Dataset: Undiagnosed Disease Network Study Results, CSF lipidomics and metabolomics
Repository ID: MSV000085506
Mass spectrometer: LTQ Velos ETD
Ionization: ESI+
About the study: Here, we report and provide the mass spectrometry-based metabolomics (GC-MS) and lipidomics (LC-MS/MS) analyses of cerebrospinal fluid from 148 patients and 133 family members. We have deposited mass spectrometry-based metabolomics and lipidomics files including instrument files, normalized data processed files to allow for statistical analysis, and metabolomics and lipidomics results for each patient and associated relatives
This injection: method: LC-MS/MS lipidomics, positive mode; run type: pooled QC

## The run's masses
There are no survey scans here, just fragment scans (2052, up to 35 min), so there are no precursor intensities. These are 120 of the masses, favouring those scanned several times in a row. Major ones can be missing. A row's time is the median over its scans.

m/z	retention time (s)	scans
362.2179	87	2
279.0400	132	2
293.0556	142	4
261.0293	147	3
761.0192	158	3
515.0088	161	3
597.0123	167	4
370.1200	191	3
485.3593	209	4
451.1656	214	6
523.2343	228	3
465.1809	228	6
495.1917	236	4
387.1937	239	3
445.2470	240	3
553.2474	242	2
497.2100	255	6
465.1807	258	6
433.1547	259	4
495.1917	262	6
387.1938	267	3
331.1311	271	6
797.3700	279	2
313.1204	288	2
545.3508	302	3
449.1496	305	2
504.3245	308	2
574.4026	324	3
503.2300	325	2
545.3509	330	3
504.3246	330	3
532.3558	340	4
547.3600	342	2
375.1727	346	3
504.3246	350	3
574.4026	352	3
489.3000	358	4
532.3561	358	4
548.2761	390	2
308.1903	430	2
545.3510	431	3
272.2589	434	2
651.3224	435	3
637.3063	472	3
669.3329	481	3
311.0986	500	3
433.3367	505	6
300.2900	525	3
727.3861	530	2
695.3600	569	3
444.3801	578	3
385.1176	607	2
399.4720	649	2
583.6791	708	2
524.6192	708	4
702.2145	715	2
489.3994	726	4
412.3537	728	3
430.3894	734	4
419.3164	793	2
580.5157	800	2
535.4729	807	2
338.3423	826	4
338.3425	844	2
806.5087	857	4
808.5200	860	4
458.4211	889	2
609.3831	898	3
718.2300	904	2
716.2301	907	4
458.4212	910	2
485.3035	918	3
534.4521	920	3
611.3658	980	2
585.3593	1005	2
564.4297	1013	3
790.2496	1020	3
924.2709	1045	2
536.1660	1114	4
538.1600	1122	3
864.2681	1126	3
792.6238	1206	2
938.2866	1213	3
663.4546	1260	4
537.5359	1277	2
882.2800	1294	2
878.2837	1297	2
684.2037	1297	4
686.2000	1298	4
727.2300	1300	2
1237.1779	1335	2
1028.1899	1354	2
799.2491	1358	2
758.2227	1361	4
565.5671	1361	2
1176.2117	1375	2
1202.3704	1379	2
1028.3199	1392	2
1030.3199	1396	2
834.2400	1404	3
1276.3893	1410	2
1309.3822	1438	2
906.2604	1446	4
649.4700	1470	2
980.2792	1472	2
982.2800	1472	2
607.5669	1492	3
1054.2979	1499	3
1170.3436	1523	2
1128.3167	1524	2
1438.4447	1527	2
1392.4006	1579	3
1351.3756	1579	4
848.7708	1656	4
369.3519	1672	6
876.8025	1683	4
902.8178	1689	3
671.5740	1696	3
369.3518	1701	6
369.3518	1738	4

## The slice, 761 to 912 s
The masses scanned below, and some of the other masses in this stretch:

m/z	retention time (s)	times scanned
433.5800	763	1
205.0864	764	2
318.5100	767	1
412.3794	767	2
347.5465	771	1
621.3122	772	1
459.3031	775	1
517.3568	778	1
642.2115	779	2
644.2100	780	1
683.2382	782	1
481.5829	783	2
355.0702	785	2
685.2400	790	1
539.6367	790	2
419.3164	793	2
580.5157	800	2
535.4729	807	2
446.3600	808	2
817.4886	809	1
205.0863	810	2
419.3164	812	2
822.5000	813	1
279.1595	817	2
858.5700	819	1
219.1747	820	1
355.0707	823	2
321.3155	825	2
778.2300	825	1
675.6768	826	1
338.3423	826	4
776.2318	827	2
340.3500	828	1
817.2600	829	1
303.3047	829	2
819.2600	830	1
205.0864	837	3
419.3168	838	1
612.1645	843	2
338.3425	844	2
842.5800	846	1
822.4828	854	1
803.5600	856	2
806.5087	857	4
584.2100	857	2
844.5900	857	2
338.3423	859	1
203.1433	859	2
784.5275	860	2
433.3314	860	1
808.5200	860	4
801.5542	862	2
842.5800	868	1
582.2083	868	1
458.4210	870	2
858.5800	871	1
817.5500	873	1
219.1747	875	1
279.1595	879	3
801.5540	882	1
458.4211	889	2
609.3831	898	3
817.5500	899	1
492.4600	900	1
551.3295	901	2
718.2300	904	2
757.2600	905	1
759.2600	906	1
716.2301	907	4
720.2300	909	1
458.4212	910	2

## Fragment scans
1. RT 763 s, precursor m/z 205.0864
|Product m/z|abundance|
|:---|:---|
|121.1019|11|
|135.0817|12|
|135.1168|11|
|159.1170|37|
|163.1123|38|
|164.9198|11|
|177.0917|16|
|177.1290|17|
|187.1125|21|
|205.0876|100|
Tentative composition C12H13O3+. This scan alone may not settle the call.

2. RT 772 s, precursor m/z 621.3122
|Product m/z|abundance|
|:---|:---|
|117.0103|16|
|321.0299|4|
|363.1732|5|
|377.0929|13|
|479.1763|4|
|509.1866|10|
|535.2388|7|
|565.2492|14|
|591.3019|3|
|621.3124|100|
Likely formula C33H50O7P2 ([M+H]+, ion C33H51O7P2+). This scan alone may not settle the call. (p = 0.80).
Peaks:
- m/z 321.0299 C11H15O7P2+
- m/z 363.1732 C20H28O4P+
- m/z 377.0929 C15H23O7P2+
- m/z 479.1763 C24H33O6P2+
- m/z 509.1866 C25H35O7P2+
- m/z 535.2388 C28H41O6P2+
- m/z 565.2492 C29H43O7P2+
- m/z 591.3019 C32H49O6P2+
- m/z 621.3124 C33H51O7P2+ (precursor)
Structure candidates for C33H50O7P2 [M+H]+, most likely first:
- CC(C)(C)c1ccc(OP2OCC3(CO2)COP(=O)(Oc2ccc(C(C)(C)C)cc2C(C)(C)C)OC3)c(C(C)(C)C)c1, p=26%
- CC(C)(C)c1ccc(OP2(=O)OCC3(CO2)COP(=O)(c2ccc(C(C)(C)C)cc2C(C)(C)C)OC3)c(C(C)(C)C)c1 (in silico), p=3%
- something else, p=71%

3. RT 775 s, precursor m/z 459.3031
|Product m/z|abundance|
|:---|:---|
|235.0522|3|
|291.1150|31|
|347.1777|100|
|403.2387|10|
Tentative composition C28H44O3P+. (p = 0.78). Class: Benzene and substituted derivatives.
Peaks:
- m/z 291.1150 C16H20O3P+
- m/z 347.1777 C20H28O3P+
Structure candidates for C28H43O3P [M+H]+, most likely first:
- bis(2,4-ditert-butylphenyl) hydrogen phosphite, CC(C)(C)c1ccc(OP(O)Oc2ccc(C(C)(C)C)cc2C(C)(C)C)c(C(C)(C)C)c1, p=45%
- something else, p=55%

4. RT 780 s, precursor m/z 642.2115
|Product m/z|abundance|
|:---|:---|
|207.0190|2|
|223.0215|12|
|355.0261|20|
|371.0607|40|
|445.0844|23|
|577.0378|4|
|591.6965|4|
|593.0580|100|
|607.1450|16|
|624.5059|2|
Reads as siloxane background ion. This scan alone may not settle the call. (p = 0.93)

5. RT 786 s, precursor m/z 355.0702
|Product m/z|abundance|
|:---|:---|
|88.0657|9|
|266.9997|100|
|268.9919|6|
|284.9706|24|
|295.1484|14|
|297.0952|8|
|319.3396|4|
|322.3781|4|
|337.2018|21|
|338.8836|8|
Reads as siloxane background ion. This scan alone may not settle the call. (p = 0.93)

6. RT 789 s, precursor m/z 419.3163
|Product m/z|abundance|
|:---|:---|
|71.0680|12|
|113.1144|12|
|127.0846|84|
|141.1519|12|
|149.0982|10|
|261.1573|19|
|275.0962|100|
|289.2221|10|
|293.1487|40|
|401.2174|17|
Tentative composition C26H43O4+. This scan alone may not settle the call. Some main peaks are unassigned, so the spectrum may be mixed.

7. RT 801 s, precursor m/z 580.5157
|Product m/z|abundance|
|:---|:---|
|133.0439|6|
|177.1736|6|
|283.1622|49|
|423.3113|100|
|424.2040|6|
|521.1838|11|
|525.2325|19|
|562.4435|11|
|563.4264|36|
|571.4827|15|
Tentative composition C32H70NO7+. This scan alone may not settle the call. Some main peaks are unassigned, so the spectrum may be mixed.

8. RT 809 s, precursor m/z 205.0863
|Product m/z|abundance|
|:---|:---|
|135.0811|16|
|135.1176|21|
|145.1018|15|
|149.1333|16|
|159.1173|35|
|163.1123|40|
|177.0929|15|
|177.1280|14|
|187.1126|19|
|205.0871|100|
Tentative composition C12H13O3+. This scan alone may not settle the call.

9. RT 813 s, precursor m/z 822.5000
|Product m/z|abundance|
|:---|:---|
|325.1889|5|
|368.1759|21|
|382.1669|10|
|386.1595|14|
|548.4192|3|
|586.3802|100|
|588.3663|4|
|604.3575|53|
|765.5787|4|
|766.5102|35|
Tentative composition C48H69N3NaO7+. This scan alone may not settle the call. (p = 0.71).
Peaks:
- m/z 325.1889 C18H26N2NaO2+
- m/z 368.1759 C24H22N3O+
- m/z 382.1669 C22H24NO5+
- m/z 386.1595 C21H24NO6+
- m/z 586.3802 C40H51NaO2+•

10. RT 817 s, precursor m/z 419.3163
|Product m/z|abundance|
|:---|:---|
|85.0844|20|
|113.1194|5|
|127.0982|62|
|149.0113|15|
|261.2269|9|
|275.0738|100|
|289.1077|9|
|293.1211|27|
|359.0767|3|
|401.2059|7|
Tentative composition C26H43O4+. This scan alone may not settle the call. Some main peaks are unassigned, so the spectrum may be mixed.

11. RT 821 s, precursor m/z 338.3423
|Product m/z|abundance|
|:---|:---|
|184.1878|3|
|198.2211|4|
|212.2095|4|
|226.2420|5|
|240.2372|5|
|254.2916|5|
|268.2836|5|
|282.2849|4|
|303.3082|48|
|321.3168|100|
Tentative composition C22H44NO+. (p = 0.84).
Peaks:
- m/z 321.3168 C22H41O+

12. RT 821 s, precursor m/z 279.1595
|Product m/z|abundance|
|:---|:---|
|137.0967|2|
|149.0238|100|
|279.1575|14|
Likely formula C16H22O4 ([M+H]+, ion C16H23O4+). (p = 0.95). Class: Benzene and substituted derivatives.
Peaks:
- m/z 149.0238 C8H5O3+
- m/z 279.1575 C16H23O4+ (precursor)
Structure candidates for C16H22O4 [M+H]+, most likely first:
- Dibutyl phthalate, CCCCOC(=O)c1ccccc1C(=O)OCCCC, p=47%
- Diisobutyl phthalate, CC(C)COC(=O)c1ccccc1C(=O)OCC(C)C, p=7%
- Octyl hydrogen phthalate, CCCCCCCCOC(=O)c1ccccc1C(=O)O, p=5%
- something else, p=41%

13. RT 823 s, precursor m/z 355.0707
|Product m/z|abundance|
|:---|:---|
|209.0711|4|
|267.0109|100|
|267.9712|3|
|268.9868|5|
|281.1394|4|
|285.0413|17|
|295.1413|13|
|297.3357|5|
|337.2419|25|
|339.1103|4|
Reads as siloxane background ion. This scan alone may not settle the call. (p = 0.93)

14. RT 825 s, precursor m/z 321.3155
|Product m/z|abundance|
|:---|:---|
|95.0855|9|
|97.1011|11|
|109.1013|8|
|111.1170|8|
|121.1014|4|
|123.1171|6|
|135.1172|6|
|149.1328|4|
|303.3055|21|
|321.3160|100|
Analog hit: Lactobacillic acid | CCCCCCC1CC1CCCCCCCCCC(=O)O | [M+H-H2O]+ | delta +42.0470 | +C3H6. Ion formula C22H41O+.
Peaks:
- m/z 95.0855 C7H11+
- m/z 97.1011 C7H13+
- m/z 109.1013 C8H13+
- m/z 111.1170 C8H15+
- m/z 121.1014 C9H13+
- m/z 123.1171 C9H15+
- m/z 135.1172 C10H15+
- m/z 149.1328 C11H17+
- m/z 303.3055 C22H39+
- m/z 321.3160 C22H41O+ (precursor)

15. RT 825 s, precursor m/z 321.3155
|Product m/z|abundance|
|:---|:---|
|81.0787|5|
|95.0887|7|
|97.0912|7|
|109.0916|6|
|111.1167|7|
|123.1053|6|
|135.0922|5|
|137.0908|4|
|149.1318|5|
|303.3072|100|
Ion formula C22H41O+; adduct and structure open. This scan alone may not settle the call.

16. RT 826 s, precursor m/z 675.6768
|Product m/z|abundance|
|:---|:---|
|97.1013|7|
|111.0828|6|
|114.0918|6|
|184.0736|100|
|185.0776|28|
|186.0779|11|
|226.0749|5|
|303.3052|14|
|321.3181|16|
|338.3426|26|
By mass alone: 114.0918 C6H12NO+, 97.1013 C7H13+. Formula: undetermined. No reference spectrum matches.

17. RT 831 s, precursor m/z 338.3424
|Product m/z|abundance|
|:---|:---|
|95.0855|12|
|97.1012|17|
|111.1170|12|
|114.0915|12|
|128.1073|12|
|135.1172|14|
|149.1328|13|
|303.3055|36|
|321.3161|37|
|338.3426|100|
[M+H]+ of FA 22:1 amide, C22H43NO; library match, given at the level the spectrum supports.
Peaks:
- m/z 97.1012 C7H13+
- m/z 111.1170 C8H15+
- m/z 114.0915 C6H12NO+
- m/z 128.1073 C7H14NO+
- m/z 135.1172 C10H15+
- m/z 149.1328 C11H17+
- m/z 303.3055 C22H39+
- m/z 321.3161 C22H41O+
- m/z 338.3426 C22H44NO+ (precursor)

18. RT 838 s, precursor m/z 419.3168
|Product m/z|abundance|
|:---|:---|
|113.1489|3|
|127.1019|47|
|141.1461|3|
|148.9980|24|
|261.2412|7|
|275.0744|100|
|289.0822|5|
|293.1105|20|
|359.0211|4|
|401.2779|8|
Tentative composition C26H43O4+. This scan alone may not settle the call. Some main peaks are unassigned, so the spectrum may be mixed.

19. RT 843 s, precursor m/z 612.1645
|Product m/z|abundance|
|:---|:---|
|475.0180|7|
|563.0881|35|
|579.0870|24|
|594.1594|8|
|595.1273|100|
Reads as siloxane background ion. This scan alone may not settle the call. (p = 0.93)

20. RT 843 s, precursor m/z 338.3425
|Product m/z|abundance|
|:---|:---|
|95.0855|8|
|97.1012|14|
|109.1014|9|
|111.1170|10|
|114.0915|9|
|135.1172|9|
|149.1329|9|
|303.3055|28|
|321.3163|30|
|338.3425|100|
[M+H]+ of FA 22:1 amide, C22H43NO; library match, given at the level the spectrum supports.
Peaks:
- m/z 97.1012 C7H13+
- m/z 109.1014 C8H13+
- m/z 111.1170 C8H15+
- m/z 114.0915 C6H12NO+
- m/z 135.1172 C10H15+
- m/z 149.1329 C11H17+
- m/z 303.3055 C22H39+
- m/z 321.3163 C22H41O+
- m/z 338.3425 C22H44NO+ (precursor)

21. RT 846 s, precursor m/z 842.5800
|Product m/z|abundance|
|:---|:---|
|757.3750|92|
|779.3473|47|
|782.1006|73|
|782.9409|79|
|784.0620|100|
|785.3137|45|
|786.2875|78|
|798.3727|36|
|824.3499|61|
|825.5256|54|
Tentative composition C50H76N5O6+. This ion alone may not settle the call.

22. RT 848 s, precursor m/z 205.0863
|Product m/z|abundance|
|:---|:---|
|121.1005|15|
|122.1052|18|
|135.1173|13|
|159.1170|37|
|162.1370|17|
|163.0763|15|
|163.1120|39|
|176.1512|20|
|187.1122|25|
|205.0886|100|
Tentative composition C12H13O3+. This scan alone may not settle the call.

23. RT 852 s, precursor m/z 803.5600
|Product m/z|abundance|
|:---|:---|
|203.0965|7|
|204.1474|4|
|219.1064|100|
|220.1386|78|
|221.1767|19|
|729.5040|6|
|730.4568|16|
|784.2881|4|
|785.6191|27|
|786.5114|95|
Tentative composition C48H73N4O6+. The selected precursor is its M+2 isotope peak.

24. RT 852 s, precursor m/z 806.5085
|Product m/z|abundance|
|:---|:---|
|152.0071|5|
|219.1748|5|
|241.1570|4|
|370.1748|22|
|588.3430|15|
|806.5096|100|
Tentatively CC(C)Cc1cc(Cn2c(=O)n(Cc3cc(CC(C)C)c(O)c(C(C)(C)C)c3)c(=O)n(Cc3cc(CC(C)C)c(O)c(C(C)(C)C)c3)c2=O)cc(C(C)(C)C)c1O or a related isomer (C48H69N3O6, [M+Na]+). (p = 0.51). Class: Benzene and substituted derivatives.
Peaks:
- m/z 152.0071 C3H3N3NaO3+
- m/z 219.1748 C15H23O+
- m/z 241.1570 C15H22NaO+
- m/z 370.1748 C18H25N3NaO4+
- m/z 806.5096 C48H69N3NaO6+ (precursor)

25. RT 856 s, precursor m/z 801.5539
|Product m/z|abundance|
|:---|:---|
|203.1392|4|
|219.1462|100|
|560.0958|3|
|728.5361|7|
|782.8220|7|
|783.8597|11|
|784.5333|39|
Tentatively Irganox 3114, CC(C)(C)c1cc(Cn2c(=O)n(Cc3cc(C(C)(C)C)c(O)c(C(C)(C)C)c3)c(=O)n(Cc3cc(C(C)(C)C)c(O)c(C(C)(C)C)c3)c2=O)cc(C(C)(C)C)c1O (C48H69N3O6, [M+NH4]+). This scan alone may not settle the call. (p = 0.57).
Peaks:
- m/z 203.1392 C9H19N2O3+
- m/z 219.1462 C8H19N4O3+
- m/z 728.5361 C46H70N3O4+
Structure candidates for C48H69N3O6 [M+NH4]+, most likely first:
- Irganox 3114, CC(C)(C)c1cc(Cn2c(=O)n(Cc3cc(C(C)(C)C)c(O)c(C(C)(C)C)c3)c(=O)n(Cc3cc(C(C)(C)C)c(O)c(C(C)(C)C)c3)c2=O)cc(C(C)(C)C)c1O, p=57%
- something else, p=43%

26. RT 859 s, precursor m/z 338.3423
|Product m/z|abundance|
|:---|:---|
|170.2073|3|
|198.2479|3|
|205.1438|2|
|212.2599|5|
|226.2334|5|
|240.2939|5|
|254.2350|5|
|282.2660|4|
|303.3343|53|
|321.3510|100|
Tentative composition C22H44NO+. This scan alone may not settle the call.

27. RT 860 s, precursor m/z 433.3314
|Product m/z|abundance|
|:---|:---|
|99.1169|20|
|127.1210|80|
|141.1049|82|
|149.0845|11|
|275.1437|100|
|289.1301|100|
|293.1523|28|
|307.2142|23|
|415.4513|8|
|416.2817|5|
Tentative composition C27H45O4+. This scan alone may not settle the call. Some main peaks are unassigned, so the spectrum may be mixed.

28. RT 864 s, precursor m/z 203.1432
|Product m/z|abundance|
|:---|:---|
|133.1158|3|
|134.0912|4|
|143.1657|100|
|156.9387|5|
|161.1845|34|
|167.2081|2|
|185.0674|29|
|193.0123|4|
Tentative composition C14H19O+. This scan alone may not settle the call. Some main peaks are unassigned, so the spectrum may be mixed.

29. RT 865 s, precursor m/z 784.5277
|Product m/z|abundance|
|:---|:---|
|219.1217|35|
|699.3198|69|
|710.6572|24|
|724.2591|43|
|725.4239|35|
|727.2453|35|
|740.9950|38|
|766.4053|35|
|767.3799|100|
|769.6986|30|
This mass peaks at the same time as that of scan 24, and together they fit one molecule, C48H69N3O6, as [M+Na]+ there and [M+H]+ here. The ion is then C48H70N3O6+.

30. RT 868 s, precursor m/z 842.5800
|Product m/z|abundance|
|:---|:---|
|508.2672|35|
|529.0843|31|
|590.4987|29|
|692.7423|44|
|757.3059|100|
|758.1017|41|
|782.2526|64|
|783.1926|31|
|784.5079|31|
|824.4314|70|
Tentative composition C50H76N5O6+. This ion alone may not settle the call. Some main peaks are unassigned, so the spectrum may be mixed.

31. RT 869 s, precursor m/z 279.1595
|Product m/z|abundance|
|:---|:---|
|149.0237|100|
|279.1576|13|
Likely formula C16H22O4 ([M+H]+, ion C16H23O4+). (p = 0.82).
Peaks:
- m/z 149.0237 C8H5O3+
- m/z 279.1576 C16H23O4+ (precursor)
Structure candidates for C16H22O4 [M+H]+, most likely first:
- Diisobutyl phthalate, CC(C)COC(=O)c1ccccc1C(=O)OCC(C)C, p=9%
- Dibutyl phthalate, CCCCOC(=O)c1ccccc1C(=O)OCCCC, p=8%
- Octyl hydrogen phthalate, CCCCCCCCOC(=O)c1ccccc1C(=O)O, p=7%
- something else, p=76%

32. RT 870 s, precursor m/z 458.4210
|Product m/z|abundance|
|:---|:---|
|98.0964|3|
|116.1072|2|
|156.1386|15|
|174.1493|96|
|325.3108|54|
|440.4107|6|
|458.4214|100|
Likely formula C27H55NO4 ([M+H]+, ion C27H56NO4+). (p = 0.94). Class: Fatty Acyls.
Peaks:
- m/z 156.1386 C9H18NO+
- m/z 174.1493 C9H20NO2+
- m/z 325.3108 C21H41O2+
- m/z 440.4107 C27H54NO3+
- m/z 458.4214 C27H56NO4+ (precursor)
Structure candidates for C27H55NO4 [M+H]+, most likely first:
- CCCCCCCCCCCCCCCCCC(=O)OC(C)CN(CC(C)O)CC(C)O (in silico), p=10%
- something else, p=90%

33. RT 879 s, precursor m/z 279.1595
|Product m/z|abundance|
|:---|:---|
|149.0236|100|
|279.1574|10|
Likely formula C16H22O4 ([M+H]+, ion C16H23O4+). (p = 0.96).
Peaks:
- m/z 149.0236 C8H5O3+
- m/z 279.1574 C16H23O4+ (precursor)
Structure candidates for C16H22O4 [M+H]+, most likely first:
- Dibutyl phthalate, CCCCOC(=O)c1ccccc1C(=O)OCCCC, p=47%
- Diisobutyl phthalate, CC(C)COC(=O)c1ccccc1C(=O)OCC(C)C, p=6%
- Octyl hydrogen phthalate, CCCCCCCCOC(=O)c1ccccc1C(=O)O, p=4%
- something else, p=43%

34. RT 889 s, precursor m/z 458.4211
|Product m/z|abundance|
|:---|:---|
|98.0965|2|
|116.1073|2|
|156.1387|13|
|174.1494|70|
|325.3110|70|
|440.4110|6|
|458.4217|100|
Likely formula C27H55NO4 ([M+H]+, ion C27H56NO4+). (p = 0.94).
Peaks:
- m/z 156.1387 C9H18NO+
- m/z 174.1494 C9H20NO2+
- m/z 325.3110 C21H41O2+
- m/z 440.4110 C27H54NO3+
- m/z 458.4217 C27H56NO4+ (precursor)
Structure candidates for C27H55NO4 [M+H]+, most likely first:
- CCCCCCCCCCCCCCCCCC(=O)OC(C)CN(CC(C)O)CC(C)O (in silico), p=10%
- something else, p=90%

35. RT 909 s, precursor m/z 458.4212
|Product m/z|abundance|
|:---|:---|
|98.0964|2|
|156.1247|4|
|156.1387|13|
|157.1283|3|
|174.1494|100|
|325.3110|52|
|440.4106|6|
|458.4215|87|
Likely formula C27H55NO4 ([M+H]+, ion C27H56NO4+). (p = 0.94). Class: Fatty Acyls.
Peaks:
- m/z 156.1387 C9H18NO+
- m/z 174.1494 C9H20NO2+
- m/z 325.3110 C21H41O2+
- m/z 440.4106 C27H54NO3+
- m/z 458.4215 C27H56NO4+ (precursor)
Structure candidates for C27H55NO4 [M+H]+, most likely first:
- CCCCCCCCCCCCCCCCCC(=O)OC(C)CN(CC(C)O)CC(C)O (in silico), p=10%
- something else, p=90%

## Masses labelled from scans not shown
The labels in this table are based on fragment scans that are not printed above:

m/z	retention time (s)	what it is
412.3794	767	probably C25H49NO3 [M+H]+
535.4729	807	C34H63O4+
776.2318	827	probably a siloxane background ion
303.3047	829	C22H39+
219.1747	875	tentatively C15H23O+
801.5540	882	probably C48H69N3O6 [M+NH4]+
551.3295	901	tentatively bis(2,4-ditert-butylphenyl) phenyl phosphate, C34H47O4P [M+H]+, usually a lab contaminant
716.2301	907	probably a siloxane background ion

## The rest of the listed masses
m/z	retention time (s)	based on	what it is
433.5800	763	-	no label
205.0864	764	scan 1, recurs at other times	tentatively C12H13O3+ (perhaps background, or a peak's tail)
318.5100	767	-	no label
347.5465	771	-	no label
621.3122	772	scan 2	probably C33H50O7P2 [M+H]+
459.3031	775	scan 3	tentatively C28H44O3P+
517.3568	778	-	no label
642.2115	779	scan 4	probably a siloxane background ion
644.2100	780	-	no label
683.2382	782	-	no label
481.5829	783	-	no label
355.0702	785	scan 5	probably a siloxane background ion
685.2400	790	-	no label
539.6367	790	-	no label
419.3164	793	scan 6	tentatively C26H43O4+ (the spectrum may be mixed)
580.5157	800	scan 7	tentatively C32H70NO7+ (the spectrum may be mixed)
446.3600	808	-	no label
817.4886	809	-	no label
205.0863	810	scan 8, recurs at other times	tentatively C12H13O3+ (perhaps background, or a peak's tail)
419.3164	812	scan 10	tentatively C26H43O4+ (the spectrum may be mixed)
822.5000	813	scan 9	tentatively C48H69N3NaO7+
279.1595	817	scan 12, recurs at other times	probably C16H22O4 [M+H]+ (perhaps background, or a peak's tail)
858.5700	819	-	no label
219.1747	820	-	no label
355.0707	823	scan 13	probably a siloxane background ion
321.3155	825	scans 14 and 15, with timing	probably [M+H-NH3]+ of the molecule that gives 338.3423 (putatively FA 22:1 amide), usually a lab contaminant
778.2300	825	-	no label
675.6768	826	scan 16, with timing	probably [2M+H]+ of the molecule that gives 338.3423 (putatively FA 22:1 amide), usually a lab contaminant
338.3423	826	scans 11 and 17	putatively FA 22:1 amide, C22H43NO [M+H]+, usually a lab contaminant
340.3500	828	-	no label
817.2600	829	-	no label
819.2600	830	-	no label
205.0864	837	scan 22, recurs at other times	tentatively C12H13O3+ (perhaps background, or a peak's tail)
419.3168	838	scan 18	tentatively C26H43O4+ (the spectrum may be mixed)
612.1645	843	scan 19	probably a siloxane background ion
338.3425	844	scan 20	putatively FA 22:1 amide, C22H43NO [M+H]+, usually a lab contaminant
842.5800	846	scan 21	tentatively C50H76N5O6+
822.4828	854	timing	probably [M+K]+ of the molecule that gives 806.5087 (C48H69N3O6), usually a lab contaminant
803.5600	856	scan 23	perhaps an isotope peak of C48H73N4O6+
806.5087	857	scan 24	tentatively CC(C)Cc1cc(Cn2c(=O)n(Cc3cc(CC(C)C)c(O)c(C(C)(C)C)c3)c(=O)n(Cc3cc(CC(C)C)c(O)c(C(C)(C)C)c3)c2=O)cc(C(C)(C)C)c1O or an isomer, C48H69N3O6 [M+Na]+, usually a lab contaminant
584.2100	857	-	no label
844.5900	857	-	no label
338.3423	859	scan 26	tentatively C22H44NO+
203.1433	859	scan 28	tentatively C14H19O+ (the spectrum may be mixed)
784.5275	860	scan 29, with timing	probably [M+H]+ of the molecule that gives 801.5542 (tentatively Irganox 3114), usually a lab contaminant
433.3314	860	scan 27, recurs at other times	tentatively C27H45O4+ (the spectrum may be mixed) (perhaps background, or a peak's tail)
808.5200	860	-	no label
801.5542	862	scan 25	tentatively Irganox 3114, C48H69N3O6 [M+NH4]+, usually a lab contaminant
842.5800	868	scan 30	tentatively C50H76N5O6+ (the spectrum may be mixed)
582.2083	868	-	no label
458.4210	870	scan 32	probably C27H55NO4 [M+H]+
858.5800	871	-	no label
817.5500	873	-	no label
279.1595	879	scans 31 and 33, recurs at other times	probably C16H22O4 [M+H]+ (perhaps background, or a peak's tail)
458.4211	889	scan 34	probably C27H55NO4 [M+H]+
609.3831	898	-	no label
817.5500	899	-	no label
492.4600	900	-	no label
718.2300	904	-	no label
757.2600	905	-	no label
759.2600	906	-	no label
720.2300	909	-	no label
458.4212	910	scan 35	probably C27H55NO4 [M+H]+

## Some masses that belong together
- At 826 s, 3 masses probably come from one molecule, putatively FA 22:1 amide (C22H43NO), usually a lab contaminant: 338.3423 [M+H]+, 675.6768 [2M+H]+ and 321.3155 [M+H-NH3]+.
- At 857 s, 2 masses probably come from one molecule, tentatively CC(C)Cc1cc(Cn2c(=O)n(Cc3cc(CC(C)C)c(O)c(C(C)(C)C)c3)c(=O)n(Cc3cc(CC(C)C)c(O)c(C(C)(C)C)c3)c2=O)cc(C(C)(C)C)c1O or an isomer (C48H69N3O6), usually a lab contaminant: 806.5087 [M+Na]+ and 822.4828 [M+K]+.
- At 862 s, 2 masses probably come from one molecule, tentatively Irganox 3114 (C48H69N3O6), usually a lab contaminant: 801.5542 [M+NH4]+ and 784.5275 [M+H]+.